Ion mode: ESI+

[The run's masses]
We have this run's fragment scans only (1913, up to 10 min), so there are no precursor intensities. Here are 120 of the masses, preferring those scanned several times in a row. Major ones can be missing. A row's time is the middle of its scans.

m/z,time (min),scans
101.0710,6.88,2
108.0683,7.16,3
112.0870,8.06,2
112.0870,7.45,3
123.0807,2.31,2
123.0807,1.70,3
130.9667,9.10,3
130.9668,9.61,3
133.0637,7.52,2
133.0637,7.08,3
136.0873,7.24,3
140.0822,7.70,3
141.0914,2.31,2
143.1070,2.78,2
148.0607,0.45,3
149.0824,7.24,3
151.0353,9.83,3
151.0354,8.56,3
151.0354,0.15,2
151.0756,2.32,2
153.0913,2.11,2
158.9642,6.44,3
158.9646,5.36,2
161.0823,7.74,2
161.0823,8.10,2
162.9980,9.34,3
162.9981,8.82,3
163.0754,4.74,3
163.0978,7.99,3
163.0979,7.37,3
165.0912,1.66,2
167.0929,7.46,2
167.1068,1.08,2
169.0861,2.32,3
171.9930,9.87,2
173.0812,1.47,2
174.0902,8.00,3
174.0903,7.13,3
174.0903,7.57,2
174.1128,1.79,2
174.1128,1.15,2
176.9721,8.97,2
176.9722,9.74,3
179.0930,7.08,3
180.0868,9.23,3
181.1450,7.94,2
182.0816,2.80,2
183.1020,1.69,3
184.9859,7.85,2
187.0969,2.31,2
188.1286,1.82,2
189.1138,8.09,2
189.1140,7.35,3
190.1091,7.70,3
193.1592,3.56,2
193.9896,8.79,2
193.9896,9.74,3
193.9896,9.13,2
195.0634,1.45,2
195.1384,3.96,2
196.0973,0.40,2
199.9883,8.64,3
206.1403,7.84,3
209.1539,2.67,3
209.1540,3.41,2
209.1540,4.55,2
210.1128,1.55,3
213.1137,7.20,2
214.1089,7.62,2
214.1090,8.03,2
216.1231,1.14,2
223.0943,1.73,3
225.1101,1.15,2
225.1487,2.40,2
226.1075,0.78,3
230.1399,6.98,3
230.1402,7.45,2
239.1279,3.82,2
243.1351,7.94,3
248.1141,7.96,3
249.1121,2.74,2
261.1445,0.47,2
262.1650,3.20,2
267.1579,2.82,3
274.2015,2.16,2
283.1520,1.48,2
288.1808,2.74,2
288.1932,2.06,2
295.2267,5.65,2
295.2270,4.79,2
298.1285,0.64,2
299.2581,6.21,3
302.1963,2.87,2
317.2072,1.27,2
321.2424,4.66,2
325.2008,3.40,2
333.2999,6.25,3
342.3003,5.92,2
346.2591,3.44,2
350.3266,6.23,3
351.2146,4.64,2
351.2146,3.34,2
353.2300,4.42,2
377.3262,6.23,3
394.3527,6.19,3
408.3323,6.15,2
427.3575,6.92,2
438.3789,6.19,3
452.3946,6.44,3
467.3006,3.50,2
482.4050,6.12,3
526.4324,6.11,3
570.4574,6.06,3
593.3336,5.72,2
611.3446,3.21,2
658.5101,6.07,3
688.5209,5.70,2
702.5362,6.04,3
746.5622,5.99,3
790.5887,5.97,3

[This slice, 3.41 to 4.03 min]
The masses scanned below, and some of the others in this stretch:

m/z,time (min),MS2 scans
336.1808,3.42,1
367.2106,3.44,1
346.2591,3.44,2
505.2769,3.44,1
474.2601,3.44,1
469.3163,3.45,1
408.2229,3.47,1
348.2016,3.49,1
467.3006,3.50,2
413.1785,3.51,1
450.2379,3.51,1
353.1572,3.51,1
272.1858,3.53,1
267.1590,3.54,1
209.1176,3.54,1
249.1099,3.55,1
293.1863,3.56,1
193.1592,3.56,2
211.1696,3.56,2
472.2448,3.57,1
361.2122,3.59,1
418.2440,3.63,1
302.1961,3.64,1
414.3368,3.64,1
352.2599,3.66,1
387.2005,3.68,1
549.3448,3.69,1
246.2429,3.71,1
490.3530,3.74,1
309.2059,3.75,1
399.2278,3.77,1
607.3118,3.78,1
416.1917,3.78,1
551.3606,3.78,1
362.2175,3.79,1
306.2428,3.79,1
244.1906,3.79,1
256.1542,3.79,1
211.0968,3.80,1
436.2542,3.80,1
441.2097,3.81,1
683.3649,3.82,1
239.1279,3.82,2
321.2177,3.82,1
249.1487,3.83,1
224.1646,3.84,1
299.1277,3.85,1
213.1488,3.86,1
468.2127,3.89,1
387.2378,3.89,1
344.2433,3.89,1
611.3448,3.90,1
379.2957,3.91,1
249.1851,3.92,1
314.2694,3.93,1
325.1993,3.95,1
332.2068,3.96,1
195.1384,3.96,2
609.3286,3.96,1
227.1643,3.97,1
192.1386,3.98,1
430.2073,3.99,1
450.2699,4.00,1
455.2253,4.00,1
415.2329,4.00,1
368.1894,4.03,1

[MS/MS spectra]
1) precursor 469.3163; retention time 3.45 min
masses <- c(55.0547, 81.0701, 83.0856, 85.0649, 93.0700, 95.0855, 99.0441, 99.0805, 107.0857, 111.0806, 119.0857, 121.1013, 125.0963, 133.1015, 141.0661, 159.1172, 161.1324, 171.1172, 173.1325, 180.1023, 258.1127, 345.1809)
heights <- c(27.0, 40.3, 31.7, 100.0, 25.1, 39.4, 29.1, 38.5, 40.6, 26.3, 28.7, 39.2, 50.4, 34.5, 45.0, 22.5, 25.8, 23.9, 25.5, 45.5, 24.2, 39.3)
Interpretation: Ion formula probably C26H45O7+.
Peak formulas, by exact mass: 173.1325 C13H17+; 171.1172 C13H15+; 161.1324 C12H17+; 159.1172 C12H15+; 133.1015 C10H13+; 125.0963 C8H13O+; 121.1013 C9H13+; 119.0857 C9H11+; 111.0806 C7H11O+; 107.0857 C8H11+; 99.0805 C6H11O+; 99.0441 C5H7O2+; 95.0855 C7H11+; 93.0700 C7H9+; 85.0649 C5H9O+; 83.0856 C6H11+; 81.0701 C6H9+; 55.0547 C4H7+

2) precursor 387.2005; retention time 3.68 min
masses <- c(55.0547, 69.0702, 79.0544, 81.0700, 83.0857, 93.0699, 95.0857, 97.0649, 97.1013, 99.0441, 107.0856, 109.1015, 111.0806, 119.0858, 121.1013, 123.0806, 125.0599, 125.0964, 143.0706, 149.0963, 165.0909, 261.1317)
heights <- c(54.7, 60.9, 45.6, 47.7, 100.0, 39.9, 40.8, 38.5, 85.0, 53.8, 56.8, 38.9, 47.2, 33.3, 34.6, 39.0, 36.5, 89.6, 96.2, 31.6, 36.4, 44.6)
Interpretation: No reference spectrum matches. No formula scored well. Fragments with one fitting formula: 149.0963 C10H13O+, 143.0706 C7H11O3+, 125.0964 C8H13O+, 125.0599 C7H9O2+, 123.0806 C8H11O+, 121.1013 C9H13+, 119.0858 C9H11+, 111.0806 C7H11O+, 109.1015 C8H13+, 107.0856 C8H11+, 99.0441 C5H7O2+, 97.1013 C7H13+, 97.0649 C6H9O+, 95.0857 C7H11+, 93.0699 C7H9+, 83.0857 C6H11+, 81.0700 C6H9+, 79.0544 C6H7+, 69.0702 C5H9+, 55.0547 C4H7+.

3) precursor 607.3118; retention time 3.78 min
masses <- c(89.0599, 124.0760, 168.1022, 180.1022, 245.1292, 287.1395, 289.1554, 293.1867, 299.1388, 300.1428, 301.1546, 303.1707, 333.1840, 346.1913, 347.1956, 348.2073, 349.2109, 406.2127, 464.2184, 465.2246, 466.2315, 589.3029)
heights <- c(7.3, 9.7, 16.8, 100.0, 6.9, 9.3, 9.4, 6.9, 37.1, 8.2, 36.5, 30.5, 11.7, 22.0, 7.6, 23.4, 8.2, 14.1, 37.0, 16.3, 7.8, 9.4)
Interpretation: C33H43N4O7+; most likely C33H42N4O7 as [M+H]+. No structure assigned.
Peak formulas, by exact mass: 589.3029 C33H41N4O6+; 464.2184 C26H30N3O5+; 406.2127 C24H28N3O3+; 348.2073 C22H26N3O+; 346.1913 C22H24N3O+; 333.1840 C21H23N3O+•; 303.1707 C17H23N2O3+; 301.1546 C17H21N2O3+; 299.1388 C17H19N2O3+; 293.1867 C16H25N2O3+; 289.1554 C16H21N2O3+; 287.1395 C16H19N2O3+; 245.1292 C14H17N2O2+; 180.1022 C10H14NO2+; 168.1022 C9H14NO2+; 124.0760 C7H10NO+

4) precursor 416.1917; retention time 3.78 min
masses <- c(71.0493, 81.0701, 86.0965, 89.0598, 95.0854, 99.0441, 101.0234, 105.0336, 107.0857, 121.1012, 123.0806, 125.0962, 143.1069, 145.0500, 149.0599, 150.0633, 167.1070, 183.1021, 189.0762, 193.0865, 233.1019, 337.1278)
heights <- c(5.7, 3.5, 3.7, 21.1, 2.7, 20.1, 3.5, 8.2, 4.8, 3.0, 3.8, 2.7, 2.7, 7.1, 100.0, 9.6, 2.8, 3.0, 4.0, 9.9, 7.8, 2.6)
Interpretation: C19H30NO9+; most likely C19H26O9 as [M+NH4]+. No structure assigned.
Peak formulas, by exact mass: 233.1019 C10H17O6+; 193.0865 C11H13O3+; 189.0762 C8H13O5+; 149.0599 C9H9O2+; 145.0500 C6H9O4+; 107.0857 C8H11+; 105.0336 C7H5O+; 99.0441 C5H7O2+; 89.0598 C4H9O2+; 71.0493 C4H7O+
Structure candidates for C19H26O9 [M+NH4]+, most likely first: O=C(CCC(=O)OCCOCCOC(=O)c1ccccc1)OCCOCCO (in silico) 0.11; something else 0.89

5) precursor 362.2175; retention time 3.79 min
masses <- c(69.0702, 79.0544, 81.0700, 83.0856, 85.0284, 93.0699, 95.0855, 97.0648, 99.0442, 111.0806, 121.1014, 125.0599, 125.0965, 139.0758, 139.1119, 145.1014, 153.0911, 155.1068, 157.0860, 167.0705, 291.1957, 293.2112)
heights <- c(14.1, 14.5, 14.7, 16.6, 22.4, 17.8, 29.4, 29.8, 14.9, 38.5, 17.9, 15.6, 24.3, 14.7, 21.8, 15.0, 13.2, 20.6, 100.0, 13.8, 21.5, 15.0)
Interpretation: C17H32NO7+; most likely C17H28O7 as [M+NH4]+. No structure assigned.
Peak formulas, by exact mass: 167.0705 C9H11O3+; 157.0860 C8H13O3+; 155.1068 C9H15O2+; 153.0911 C9H13O2+; 145.1014 C11H13+; 139.1119 C9H15O+; 139.0758 C8H11O2+; 125.0965 C8H13O+; 125.0599 C7H9O2+; 121.1014 C9H13+; 111.0806 C7H11O+; 99.0442 C5H7O2+; 97.0648 C6H9O+; 95.0855 C7H11+; 93.0699 C7H9+; 85.0284 C4H5O2+; 83.0856 C6H11+; 81.0700 C6H9+; 79.0544 C6H7+; 69.0702 C5H9+
Structure candidates for C17H28O7 [M+NH4]+, most likely first: Monic acid A, CC(=CC(=O)O)CC1OCC(CC2OC2C(C)C(C)O)C(O)C1O 0.28; something else 0.72

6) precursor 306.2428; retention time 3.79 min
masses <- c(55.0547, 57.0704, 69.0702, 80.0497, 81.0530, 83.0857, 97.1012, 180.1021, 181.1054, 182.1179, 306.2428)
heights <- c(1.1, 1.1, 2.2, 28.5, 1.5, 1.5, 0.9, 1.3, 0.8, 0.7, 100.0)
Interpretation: Composition C19H32NO2+; not identified further.
Peak formulas, by exact mass: 306.2428 precursor; 180.1021 C10H14NO2+; 83.0857 C6H11+; 80.0497 C5H6N+; 69.0702 C5H9+

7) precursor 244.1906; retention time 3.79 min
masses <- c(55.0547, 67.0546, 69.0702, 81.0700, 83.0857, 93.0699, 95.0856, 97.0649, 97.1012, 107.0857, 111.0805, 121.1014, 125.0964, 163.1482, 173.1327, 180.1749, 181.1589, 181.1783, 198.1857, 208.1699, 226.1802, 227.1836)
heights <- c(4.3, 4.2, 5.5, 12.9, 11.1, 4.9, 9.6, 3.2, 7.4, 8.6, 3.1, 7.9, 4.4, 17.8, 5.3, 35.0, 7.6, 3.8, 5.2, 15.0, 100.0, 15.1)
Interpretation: C13H26NO3+; most likely C13H25NO3 as [M+H]+. No structure assigned. Likely class: Fatty Acyls.
Peak formulas, by exact mass: 226.1802 C13H24NO2+; 208.1699 C13H22NO+; 198.1857 C12H24NO+; 181.1589 C12H21O+; 180.1749 C12H22N+; 173.1327 C13H17+; 163.1482 C12H19+; 125.0964 C8H13O+; 121.1014 C9H13+; 107.0857 C8H11+; 97.1012 C7H13+; 95.0856 C7H11+; 93.0699 C7H9+; 83.0857 C6H11+; 81.0700 C6H9+; 69.0702 C5H9+; 67.0546 C5H7+; 55.0547 C4H7+
Structure candidates for C13H25NO3 [M+H]+, most likely first: 13-amino-13-oxotridecanoic acid, NC(=O)CCCCCCCCCCCC(=O)O (in silico) 0.21; something else 0.79

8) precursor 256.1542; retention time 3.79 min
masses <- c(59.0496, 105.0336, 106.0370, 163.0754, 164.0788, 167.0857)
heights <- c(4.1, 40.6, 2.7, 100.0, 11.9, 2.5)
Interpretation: C13H22NO4+; most likely C13H18O4 as [M+NH4]+. No structure assigned.
Peak formulas, by exact mass: 163.0754 C10H11O2+; 105.0336 C7H5O+; 59.0496 C3H7O+
Structure candidates for C13H18O4 [M+NH4]+, most likely first: 1-(2-hydroxypropoxy)propan-2-yl benzoate, CC(O)COCC(C)OC(=O)c1ccccc1 0.13; 1-(1-hydroxypropan-2-yloxy)propan-2-yl benzoate, CC(CO)OCC(C)OC(=O)c1ccccc1 0.10; 2-(2-hydroxypropoxy)propyl benzoate, CC(O)COC(C)COC(=O)c1ccccc1 0.04; 2-(1-hydroxypropan-2-yloxy)propyl benzoate, CC(CO)OC(C)COC(=O)c1ccccc1 0.03; something else 0.70

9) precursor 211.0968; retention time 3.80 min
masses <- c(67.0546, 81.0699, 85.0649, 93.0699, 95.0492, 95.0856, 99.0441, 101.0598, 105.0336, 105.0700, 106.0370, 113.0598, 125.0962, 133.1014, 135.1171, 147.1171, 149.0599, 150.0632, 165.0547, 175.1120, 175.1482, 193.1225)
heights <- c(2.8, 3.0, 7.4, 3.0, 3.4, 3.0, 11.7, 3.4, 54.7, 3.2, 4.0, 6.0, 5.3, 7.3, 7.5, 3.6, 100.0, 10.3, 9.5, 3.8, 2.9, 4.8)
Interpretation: C11H15O4+; most likely C11H14O4 as [M+H]+. No structure assigned. Likely class: Benzene and substituted derivatives.
Peak formulas, by exact mass: 165.0547 C9H9O3+; 149.0599 C9H9O2+; 133.1014 C10H13+; 125.0962 C8H13O+; 113.0598 C6H9O2+; 105.0336 C7H5O+; 99.0441 C5H7O2+; 85.0649 C5H9O+
Structure candidates for C11H14O4 [M+H]+, most likely first: 2-(2-Hydroxyethoxy)ethyl benzoate, O=C(OCCOCCO)c1ccccc1 0.55; something else 0.45

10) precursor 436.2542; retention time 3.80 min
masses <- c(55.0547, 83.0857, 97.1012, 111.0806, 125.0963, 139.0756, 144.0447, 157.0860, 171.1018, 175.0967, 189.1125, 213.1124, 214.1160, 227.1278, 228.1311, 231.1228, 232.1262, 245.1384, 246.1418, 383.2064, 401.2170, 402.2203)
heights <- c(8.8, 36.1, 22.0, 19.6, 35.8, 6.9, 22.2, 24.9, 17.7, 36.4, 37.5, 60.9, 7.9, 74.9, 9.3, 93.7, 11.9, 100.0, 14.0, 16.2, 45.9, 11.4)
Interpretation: Composition C20H38NO9+; not identified further.
Peak formulas, by exact mass: 401.2170 C20H33O8+; 383.2064 C20H31O7+; 245.1384 C12H21O5+; 231.1228 C11H19O5+; 227.1278 C12H19O4+; 213.1124 C11H17O4+; 189.1125 C9H17O4+; 175.0967 C8H15O4+; 171.1018 C9H15O3+; 157.0860 C8H13O3+; 139.0756 C8H11O2+; 125.0963 C8H13O+; 111.0806 C7H11O+; 97.1012 C7H13+; 83.0857 C6H11+; 55.0547 C4H7+

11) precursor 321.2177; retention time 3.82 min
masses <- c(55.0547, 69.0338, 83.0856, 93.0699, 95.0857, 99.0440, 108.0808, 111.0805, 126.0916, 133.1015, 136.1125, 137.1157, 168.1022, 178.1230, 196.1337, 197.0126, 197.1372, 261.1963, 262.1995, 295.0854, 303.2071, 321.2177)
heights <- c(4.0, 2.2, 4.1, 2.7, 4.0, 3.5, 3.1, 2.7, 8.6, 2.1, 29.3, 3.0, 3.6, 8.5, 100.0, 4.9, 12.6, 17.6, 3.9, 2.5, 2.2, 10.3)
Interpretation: Ion formula probably C18H29N2O3+.
Peak formulas, by exact mass: 321.2177 precursor; 261.1963 C16H25N2O+; 196.1337 C11H18NO2+; 178.1230 C11H16NO+; 136.1125 C9H14N+; 126.0916 C7H12NO+; 95.0857 C7H11+; 83.0856 C6H11+

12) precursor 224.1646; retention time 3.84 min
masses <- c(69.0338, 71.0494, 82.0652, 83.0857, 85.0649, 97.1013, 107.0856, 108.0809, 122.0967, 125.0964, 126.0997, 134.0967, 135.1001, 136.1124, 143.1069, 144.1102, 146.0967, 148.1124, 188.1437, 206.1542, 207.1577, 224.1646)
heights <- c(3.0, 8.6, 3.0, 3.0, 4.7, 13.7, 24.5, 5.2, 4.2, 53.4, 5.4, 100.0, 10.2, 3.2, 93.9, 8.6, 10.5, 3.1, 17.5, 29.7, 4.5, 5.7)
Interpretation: Composition C13H22NO2+; not identified further.
Peak formulas, by exact mass: 224.1646 precursor; 206.1542 C13H20NO+; 188.1437 C13H18N+; 146.0967 C10H12N+; 143.1069 C8H15O2+; 134.0967 C9H12N+; 125.0964 C8H13O+; 122.0967 C8H12N+; 108.0809 C7H10N+; 107.0856 C8H11+; 97.1013 C7H13+; 85.0649 C5H9O+; 71.0494 C4H7O+

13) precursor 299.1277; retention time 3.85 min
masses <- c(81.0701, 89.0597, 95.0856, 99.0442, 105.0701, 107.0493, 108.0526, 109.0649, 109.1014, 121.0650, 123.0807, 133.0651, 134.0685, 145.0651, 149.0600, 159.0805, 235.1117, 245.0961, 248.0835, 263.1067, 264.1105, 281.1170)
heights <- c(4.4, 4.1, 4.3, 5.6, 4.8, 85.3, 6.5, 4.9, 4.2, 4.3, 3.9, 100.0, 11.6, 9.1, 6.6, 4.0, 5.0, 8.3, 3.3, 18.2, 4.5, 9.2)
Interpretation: C18H18O4, [M+H]+: Enterolactone or an isomer (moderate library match). c1cc(O)cc(CC2COC(=O)C2Cc2cccc(O)c2)c1.
Peak formulas, by exact mass: 281.1170 C18H17O3+; 263.1067 C18H15O2+; 245.0961 C18H13O+; 235.1117 C17H15O+; 159.0805 C11H11O+; 149.0600 C9H9O2+; 145.0651 C10H9O+; 133.0651 C9H9O+; 121.0650 C8H9O+; 109.0649 C7H9O+; 107.0493 C7H7O+; 105.0701 C8H9+

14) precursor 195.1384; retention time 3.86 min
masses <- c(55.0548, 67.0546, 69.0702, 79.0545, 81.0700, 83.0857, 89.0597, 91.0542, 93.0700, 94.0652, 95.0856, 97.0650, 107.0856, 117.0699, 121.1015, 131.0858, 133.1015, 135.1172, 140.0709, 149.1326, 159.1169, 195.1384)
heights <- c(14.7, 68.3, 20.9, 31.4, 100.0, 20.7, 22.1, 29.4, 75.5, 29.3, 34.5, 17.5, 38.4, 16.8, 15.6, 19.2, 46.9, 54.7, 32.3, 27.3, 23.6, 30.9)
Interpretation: Composition C12H19O2+; not identified further.
Peak formulas, by exact mass: 195.1384 precursor; 159.1169 C12H15+; 149.1326 C11H17+; 135.1172 C10H15+; 133.1015 C10H13+; 131.0858 C10H11+; 121.1015 C9H13+; 117.0699 C9H9+; 107.0856 C8H11+; 97.0650 C6H9O+; 95.0856 C7H11+; 93.0700 C7H9+; 91.0542 C7H7+; 83.0857 C6H11+; 81.0700 C6H9+; 79.0545 C6H7+; 69.0702 C5H9+; 67.0546 C5H7+; 55.0548 C4H7+

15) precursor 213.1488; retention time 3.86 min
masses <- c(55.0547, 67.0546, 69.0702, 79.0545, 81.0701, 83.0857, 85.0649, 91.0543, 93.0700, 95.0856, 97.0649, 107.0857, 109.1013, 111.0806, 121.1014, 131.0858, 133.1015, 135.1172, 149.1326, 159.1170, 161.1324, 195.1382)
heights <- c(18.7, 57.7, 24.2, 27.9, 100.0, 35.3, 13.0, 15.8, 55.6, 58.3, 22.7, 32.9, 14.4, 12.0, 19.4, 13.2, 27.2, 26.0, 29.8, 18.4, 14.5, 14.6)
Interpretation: Composition C12H21O3+; not identified further.
Peak formulas, by exact mass: 195.1382 C12H19O2+; 159.1170 C12H15+; 149.1326 C11H17+; 135.1172 C10H15+; 133.1015 C10H13+; 131.0858 C10H11+; 121.1014 C9H13+; 111.0806 C7H11O+; 109.1013 C8H13+; 107.0857 C8H11+; 97.0649 C6H9O+; 95.0856 C7H11+; 93.0700 C7H9+; 91.0543 C7H7+; 85.0649 C5H9O+; 83.0857 C6H11+; 81.0701 C6H9+; 79.0545 C6H7+; 69.0702 C5H9+; 67.0546 C5H7+; 55.0547 C4H7+

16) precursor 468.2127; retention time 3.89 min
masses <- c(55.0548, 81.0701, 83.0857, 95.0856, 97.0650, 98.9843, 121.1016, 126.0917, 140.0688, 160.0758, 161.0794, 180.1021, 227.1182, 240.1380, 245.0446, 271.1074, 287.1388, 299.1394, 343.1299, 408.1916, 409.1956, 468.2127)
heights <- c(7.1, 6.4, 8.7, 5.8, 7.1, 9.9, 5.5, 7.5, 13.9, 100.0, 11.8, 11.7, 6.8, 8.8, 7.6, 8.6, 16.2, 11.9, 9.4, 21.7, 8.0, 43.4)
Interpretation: Composition C25H30N3O6+; not identified further.
Peak formulas, by exact mass: 468.2127 precursor; 408.1916 C23H26N3O4+; 343.1299 C18H19N2O5+; 299.1394 C17H19N2O3+; 287.1388 C16H19N2O3+; 271.1074 C15H15N2O3+; 245.0446 C13H9O5+; 240.1380 C16H18NO+; 227.1182 C14H15N2O+; 180.1021 C10H14NO2+; 160.0758 C10H10NO+; 126.0917 C7H12NO+; 121.1016 C9H13+; 97.0650 C6H9O+; 95.0856 C7H11+; 83.0857 C6H11+; 81.0701 C6H9+; 55.0548 C4H7+

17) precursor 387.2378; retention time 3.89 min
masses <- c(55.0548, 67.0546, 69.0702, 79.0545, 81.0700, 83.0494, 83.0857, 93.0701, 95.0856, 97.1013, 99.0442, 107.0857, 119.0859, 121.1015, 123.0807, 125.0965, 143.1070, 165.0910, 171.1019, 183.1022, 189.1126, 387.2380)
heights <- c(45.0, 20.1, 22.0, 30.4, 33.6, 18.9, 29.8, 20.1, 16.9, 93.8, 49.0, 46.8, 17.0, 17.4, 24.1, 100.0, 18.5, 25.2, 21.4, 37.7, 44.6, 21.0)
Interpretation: Composition C20H35O7+; not identified further.
Peak formulas, by exact mass: 387.2380 precursor; 189.1126 C9H17O4+; 183.1022 C10H15O3+; 171.1019 C9H15O3+; 165.0910 C10H13O2+; 143.1070 C8H15O2+; 125.0965 C8H13O+; 123.0807 C8H11O+; 121.1015 C9H13+; 119.0859 C9H11+; 107.0857 C8H11+; 99.0442 C5H7O2+; 97.1013 C7H13+; 95.0856 C7H11+; 93.0701 C7H9+; 83.0857 C6H11+; 83.0494 C5H7O+; 81.0700 C6H9+; 79.0545 C6H7+; 69.0702 C5H9+; 67.0546 C5H7+; 55.0548 C4H7+

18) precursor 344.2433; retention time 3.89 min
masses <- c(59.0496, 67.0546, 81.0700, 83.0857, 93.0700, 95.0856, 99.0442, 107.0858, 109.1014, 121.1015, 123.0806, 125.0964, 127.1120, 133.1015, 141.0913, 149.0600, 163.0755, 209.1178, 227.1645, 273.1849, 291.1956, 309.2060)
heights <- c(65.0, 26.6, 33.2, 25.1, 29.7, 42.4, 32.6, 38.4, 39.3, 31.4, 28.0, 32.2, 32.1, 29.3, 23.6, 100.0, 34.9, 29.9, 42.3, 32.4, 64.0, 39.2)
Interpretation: C18H34NO5+; most likely C18H30O5 as [M+NH4]+. No structure assigned.
Peak formulas, by exact mass: 309.2060 C18H29O4+; 291.1956 C18H27O3+; 273.1849 C18H25O2+; 227.1645 C13H23O3+; 163.0755 C10H11O2+; 149.0600 C9H9O2+; 141.0913 C8H13O2+; 133.1015 C10H13+; 127.1120 C8H15O+; 125.0964 C8H13O+; 123.0806 C8H11O+; 121.1015 C9H13+; 109.1014 C8H13+; 107.0858 C8H11+; 99.0442 C5H7O2+; 95.0856 C7H11+; 93.0700 C7H9+; 83.0857 C6H11+; 81.0700 C6H9+; 67.0546 C5H7+; 59.0496 C3H7O+

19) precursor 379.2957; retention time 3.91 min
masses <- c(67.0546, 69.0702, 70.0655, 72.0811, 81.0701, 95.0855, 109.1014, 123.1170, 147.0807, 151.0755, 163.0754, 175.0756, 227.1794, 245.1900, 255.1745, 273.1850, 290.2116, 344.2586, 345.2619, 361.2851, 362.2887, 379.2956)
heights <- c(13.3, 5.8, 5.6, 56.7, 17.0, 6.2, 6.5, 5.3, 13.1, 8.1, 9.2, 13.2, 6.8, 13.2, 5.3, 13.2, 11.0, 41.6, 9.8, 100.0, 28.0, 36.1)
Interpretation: C22H39N2O3+; most likely C22H38N2O3 as [M+H]+. No structure assigned.
Peak formulas, by exact mass: 379.2956 precursor; 361.2851 C22H37N2O2+; 344.2586 C22H34NO2+; 290.2116 C18H28NO2+; 245.1900 C17H25O+; 175.0756 C11H11O2+; 163.0754 C10H11O2+; 151.0755 C9H11O2+; 147.0807 C10H11O+; 123.1170 C9H15+; 109.1014 C8H13+; 95.0855 C7H11+; 81.0701 C6H9+; 72.0811 C4H10N+; 70.0655 C4H8N+; 69.0702 C5H9+; 67.0546 C5H7+

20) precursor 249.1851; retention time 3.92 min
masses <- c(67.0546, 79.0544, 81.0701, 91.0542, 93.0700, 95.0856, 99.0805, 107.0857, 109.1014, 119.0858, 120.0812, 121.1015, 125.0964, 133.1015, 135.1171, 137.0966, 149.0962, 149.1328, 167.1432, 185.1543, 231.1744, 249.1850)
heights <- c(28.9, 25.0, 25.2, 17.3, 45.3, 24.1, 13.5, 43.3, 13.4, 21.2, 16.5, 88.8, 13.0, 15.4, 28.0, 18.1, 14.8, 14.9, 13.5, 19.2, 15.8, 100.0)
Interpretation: The ion is best explained as C16H25O2+.
Peak formulas, by exact mass: 249.1850 precursor; 231.1744 C16H23O+; 185.1543 C11H21O2+; 167.1432 C11H19O+; 149.1328 C11H17+; 149.0962 C10H13O+; 137.0966 C9H13O+; 135.1171 C10H15+; 133.1015 C10H13+; 125.0964 C8H13O+; 121.1015 C9H13+; 119.0858 C9H11+; 109.1014 C8H13+; 107.0857 C8H11+; 99.0805 C6H11O+; 95.0856 C7H11+; 93.0700 C7H9+; 91.0542 C7H7+; 81.0701 C6H9+; 79.0544 C6H7+; 67.0546 C5H7+

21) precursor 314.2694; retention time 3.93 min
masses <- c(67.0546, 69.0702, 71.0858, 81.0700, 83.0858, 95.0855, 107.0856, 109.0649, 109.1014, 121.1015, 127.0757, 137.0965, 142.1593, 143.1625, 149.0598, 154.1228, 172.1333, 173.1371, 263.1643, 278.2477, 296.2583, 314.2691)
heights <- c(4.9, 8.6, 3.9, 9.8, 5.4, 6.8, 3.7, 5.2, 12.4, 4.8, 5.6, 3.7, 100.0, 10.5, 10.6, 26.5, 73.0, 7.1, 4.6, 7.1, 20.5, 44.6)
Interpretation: Composition C18H36NO3+; not identified further.
Peak formulas, by exact mass: 314.2691 precursor; 296.2583 C18H34NO2+; 278.2477 C18H32NO+; 172.1333 C9H18NO2+; 154.1228 C9H16NO+; 142.1593 C9H20N+; 127.0757 C7H11O2+; 121.1015 C9H13+; 109.1014 C8H13+; 109.0649 C7H9O+; 95.0855 C7H11+; 83.0858 C6H11+; 81.0700 C6H9+; 69.0702 C5H9+; 67.0546 C5H7+

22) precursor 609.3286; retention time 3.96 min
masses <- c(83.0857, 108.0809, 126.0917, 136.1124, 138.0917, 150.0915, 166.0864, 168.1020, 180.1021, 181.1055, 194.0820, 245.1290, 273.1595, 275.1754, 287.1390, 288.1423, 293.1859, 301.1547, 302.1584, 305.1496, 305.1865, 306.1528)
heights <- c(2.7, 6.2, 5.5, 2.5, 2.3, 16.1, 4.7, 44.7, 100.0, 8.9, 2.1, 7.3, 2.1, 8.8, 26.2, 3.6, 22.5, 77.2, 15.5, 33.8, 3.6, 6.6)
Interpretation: Composition C33H45N4O7+; not identified further.
Peak formulas, by exact mass: 305.1496 C16H21N2O4+; 301.1547 C17H21N2O3+; 293.1859 C16H25N2O3+; 287.1390 C16H19N2O3+; 275.1754 C16H23N2O2+; 245.1290 C14H17N2O2+; 180.1021 C10H14NO2+; 168.1020 C9H14NO2+; 166.0864 C9H12NO2+; 150.0915 C9H12NO+; 126.0917 C7H12NO+; 108.0809 C7H10N+

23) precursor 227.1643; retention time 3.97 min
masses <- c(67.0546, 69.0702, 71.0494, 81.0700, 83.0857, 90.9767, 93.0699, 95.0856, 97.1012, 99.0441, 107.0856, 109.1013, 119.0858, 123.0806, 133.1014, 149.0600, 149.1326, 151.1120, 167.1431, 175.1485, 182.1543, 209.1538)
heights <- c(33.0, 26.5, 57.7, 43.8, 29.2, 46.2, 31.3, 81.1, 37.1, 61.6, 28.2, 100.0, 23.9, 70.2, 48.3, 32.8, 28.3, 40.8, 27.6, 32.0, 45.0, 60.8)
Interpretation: C13H23O3+; most likely C13H22O3 as [M+H]+. No structure assigned.
Peak formulas, by exact mass: 209.1538 C13H21O2+; 167.1431 C11H19O+; 151.1120 C10H15O+; 149.1326 C11H17+; 133.1014 C10H13+; 123.0806 C8H11O+; 119.0858 C9H11+; 109.1013 C8H13+; 107.0856 C8H11+; 99.0441 C5H7O2+; 97.1012 C7H13+; 95.0856 C7H11+; 93.0699 C7H9+; 83.0857 C6H11+; 81.0700 C6H9+; 71.0494 C4H7O+; 69.0702 C5H9+; 67.0546 C5H7+

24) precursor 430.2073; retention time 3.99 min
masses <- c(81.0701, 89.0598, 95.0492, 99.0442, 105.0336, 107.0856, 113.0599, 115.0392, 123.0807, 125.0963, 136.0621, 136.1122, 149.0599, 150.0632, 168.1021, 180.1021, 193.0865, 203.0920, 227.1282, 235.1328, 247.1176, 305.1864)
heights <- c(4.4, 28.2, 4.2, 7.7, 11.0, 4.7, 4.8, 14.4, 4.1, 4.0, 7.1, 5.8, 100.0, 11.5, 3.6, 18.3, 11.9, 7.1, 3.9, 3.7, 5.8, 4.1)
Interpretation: C20H32NO9+; most likely C20H28O9 as [M+NH4]+. No structure assigned.
Peak formulas, by exact mass: 247.1176 C11H19O6+; 203.0920 C9H15O5+; 193.0865 C11H13O3+; 180.1021 C10H14NO2+; 149.0599 C9H9O2+; 123.0807 C8H11O+; 115.0392 C5H7O3+; 113.0599 C6H9O2+; 107.0856 C8H11+; 105.0336 C7H5O+; 99.0442 C5H7O2+; 95.0492 C6H7O+; 89.0598 C4H9O2+; 81.0701 C6H9+
Structure candidates for C20H28O9 [M+NH4]+, most likely first: O=C(CCCC(=O)OCCOCCOC(=O)c1ccccc1)OCCOCCO (in silico) 0.13; something else 0.87

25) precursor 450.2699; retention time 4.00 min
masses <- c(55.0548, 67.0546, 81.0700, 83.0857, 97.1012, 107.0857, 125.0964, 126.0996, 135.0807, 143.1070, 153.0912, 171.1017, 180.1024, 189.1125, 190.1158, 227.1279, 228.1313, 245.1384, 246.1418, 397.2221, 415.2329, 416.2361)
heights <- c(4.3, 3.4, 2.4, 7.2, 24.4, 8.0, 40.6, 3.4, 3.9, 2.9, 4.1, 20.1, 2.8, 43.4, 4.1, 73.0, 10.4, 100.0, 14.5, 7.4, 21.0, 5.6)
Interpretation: Ion formula probably C21H40NO9+.
Peak formulas, by exact mass: 415.2329 C21H35O8+; 397.2221 C21H33O7+; 245.1384 C12H21O5+; 227.1279 C12H19O4+; 189.1125 C9H17O4+; 171.1017 C9H15O3+; 153.0912 C9H13O2+; 125.0964 C8H13O+; 107.0857 C8H11+; 97.1012 C7H13+; 83.0857 C6H11+; 55.0548 C4H7+

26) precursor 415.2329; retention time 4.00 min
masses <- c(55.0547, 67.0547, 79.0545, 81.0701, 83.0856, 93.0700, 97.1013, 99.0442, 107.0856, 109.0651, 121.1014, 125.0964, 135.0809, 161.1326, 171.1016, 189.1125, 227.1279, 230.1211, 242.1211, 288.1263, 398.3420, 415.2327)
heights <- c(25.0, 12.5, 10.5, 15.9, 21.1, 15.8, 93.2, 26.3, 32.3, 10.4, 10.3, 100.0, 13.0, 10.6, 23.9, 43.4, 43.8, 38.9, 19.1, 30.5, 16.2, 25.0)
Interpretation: Composition C21H35O8+; not identified further.
Peak formulas, by exact mass: 415.2327 precursor; 227.1279 C12H19O4+; 189.1125 C9H17O4+; 171.1016 C9H15O3+; 161.1326 C12H17+; 135.0809 C9H11O+; 125.0964 C8H13O+; 121.1014 C9H13+; 109.0651 C7H9O+; 107.0856 C8H11+; 99.0442 C5H7O2+; 97.1013 C7H13+; 93.0700 C7H9+; 83.0856 C6H11+; 81.0701 C6H9+; 79.0545 C6H7+; 67.0547 C5H7+; 55.0547 C4H7+

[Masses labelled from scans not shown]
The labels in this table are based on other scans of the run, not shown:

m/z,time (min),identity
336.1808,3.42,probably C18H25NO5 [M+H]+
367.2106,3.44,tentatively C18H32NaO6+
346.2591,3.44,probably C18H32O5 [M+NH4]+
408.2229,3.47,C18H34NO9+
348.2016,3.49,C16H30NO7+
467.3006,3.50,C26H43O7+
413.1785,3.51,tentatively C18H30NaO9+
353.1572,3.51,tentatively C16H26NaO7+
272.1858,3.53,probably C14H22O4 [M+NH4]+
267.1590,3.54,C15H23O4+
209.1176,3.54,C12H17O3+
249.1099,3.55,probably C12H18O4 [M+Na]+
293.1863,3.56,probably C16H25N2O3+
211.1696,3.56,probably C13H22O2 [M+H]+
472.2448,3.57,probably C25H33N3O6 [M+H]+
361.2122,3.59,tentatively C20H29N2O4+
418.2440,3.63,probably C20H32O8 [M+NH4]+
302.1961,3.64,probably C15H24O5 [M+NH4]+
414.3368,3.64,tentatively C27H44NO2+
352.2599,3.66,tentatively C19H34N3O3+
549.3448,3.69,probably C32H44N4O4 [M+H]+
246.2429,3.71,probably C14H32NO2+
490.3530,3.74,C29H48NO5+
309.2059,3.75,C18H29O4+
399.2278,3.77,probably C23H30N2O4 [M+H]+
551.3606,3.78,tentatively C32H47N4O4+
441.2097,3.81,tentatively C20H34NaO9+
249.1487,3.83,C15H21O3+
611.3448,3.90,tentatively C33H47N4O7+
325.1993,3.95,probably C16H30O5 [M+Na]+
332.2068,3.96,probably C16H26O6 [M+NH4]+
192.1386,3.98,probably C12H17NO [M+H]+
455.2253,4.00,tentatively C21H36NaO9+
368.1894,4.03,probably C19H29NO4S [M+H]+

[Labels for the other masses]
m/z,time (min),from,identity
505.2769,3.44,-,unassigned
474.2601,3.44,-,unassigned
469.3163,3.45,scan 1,tentatively C26H45O7+
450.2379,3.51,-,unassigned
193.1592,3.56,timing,probably [M+H-H2O]+ of the molecule that gives 211.1696 (C13H22O2)
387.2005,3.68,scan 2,unassigned
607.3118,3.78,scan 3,probably C33H42N4O7 [M+H]+
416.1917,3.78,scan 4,probably C19H26O9 [M+NH4]+
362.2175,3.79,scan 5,probably C17H28O7 [M+NH4]+
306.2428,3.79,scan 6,C19H32NO2+
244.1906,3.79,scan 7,probably C13H25NO3 [M+H]+
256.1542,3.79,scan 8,probably C13H18O4 [M+NH4]+
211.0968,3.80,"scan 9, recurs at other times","probably C11H14O4 [M+H]+ (perhaps background, or a peak's tail)"
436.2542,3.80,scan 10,C20H38NO9+
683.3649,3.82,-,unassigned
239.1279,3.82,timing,probably [M+H]+ of the molecule that gives 256.1542 (C13H18O4)
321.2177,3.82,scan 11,tentatively C18H29N2O3+
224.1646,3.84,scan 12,C13H22NO2+
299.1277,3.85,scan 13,"tentatively Enterolactone or an isomer, C18H18O4 [M+H]+"
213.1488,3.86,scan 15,C12H21O3+
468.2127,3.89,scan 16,C25H30N3O6+
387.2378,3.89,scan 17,C20H35O7+
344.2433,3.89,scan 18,probably C18H30O5 [M+NH4]+
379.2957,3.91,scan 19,probably C22H38N2O3 [M+H]+
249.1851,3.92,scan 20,C16H25O2+
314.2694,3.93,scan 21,C18H36NO3+
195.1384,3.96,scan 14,C12H19O2+
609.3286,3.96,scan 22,C33H45N4O7+
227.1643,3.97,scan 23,probably C13H22O3 [M+H]+
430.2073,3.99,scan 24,probably C20H28O9 [M+NH4]+
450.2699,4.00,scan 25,tentatively C21H40NO9+
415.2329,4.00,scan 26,C21H35O8+

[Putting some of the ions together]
- At 3.56 min, 2 masses probably come from one molecule, C13H22O2: 211.1696 [M+H]+ and 193.1592 [M+H-H2O]+.
- At 3.79 min, 2 masses probably come from one molecule, C13H18O4: 256.1542 [M+NH4]+ and 239.1279 [M+H]+.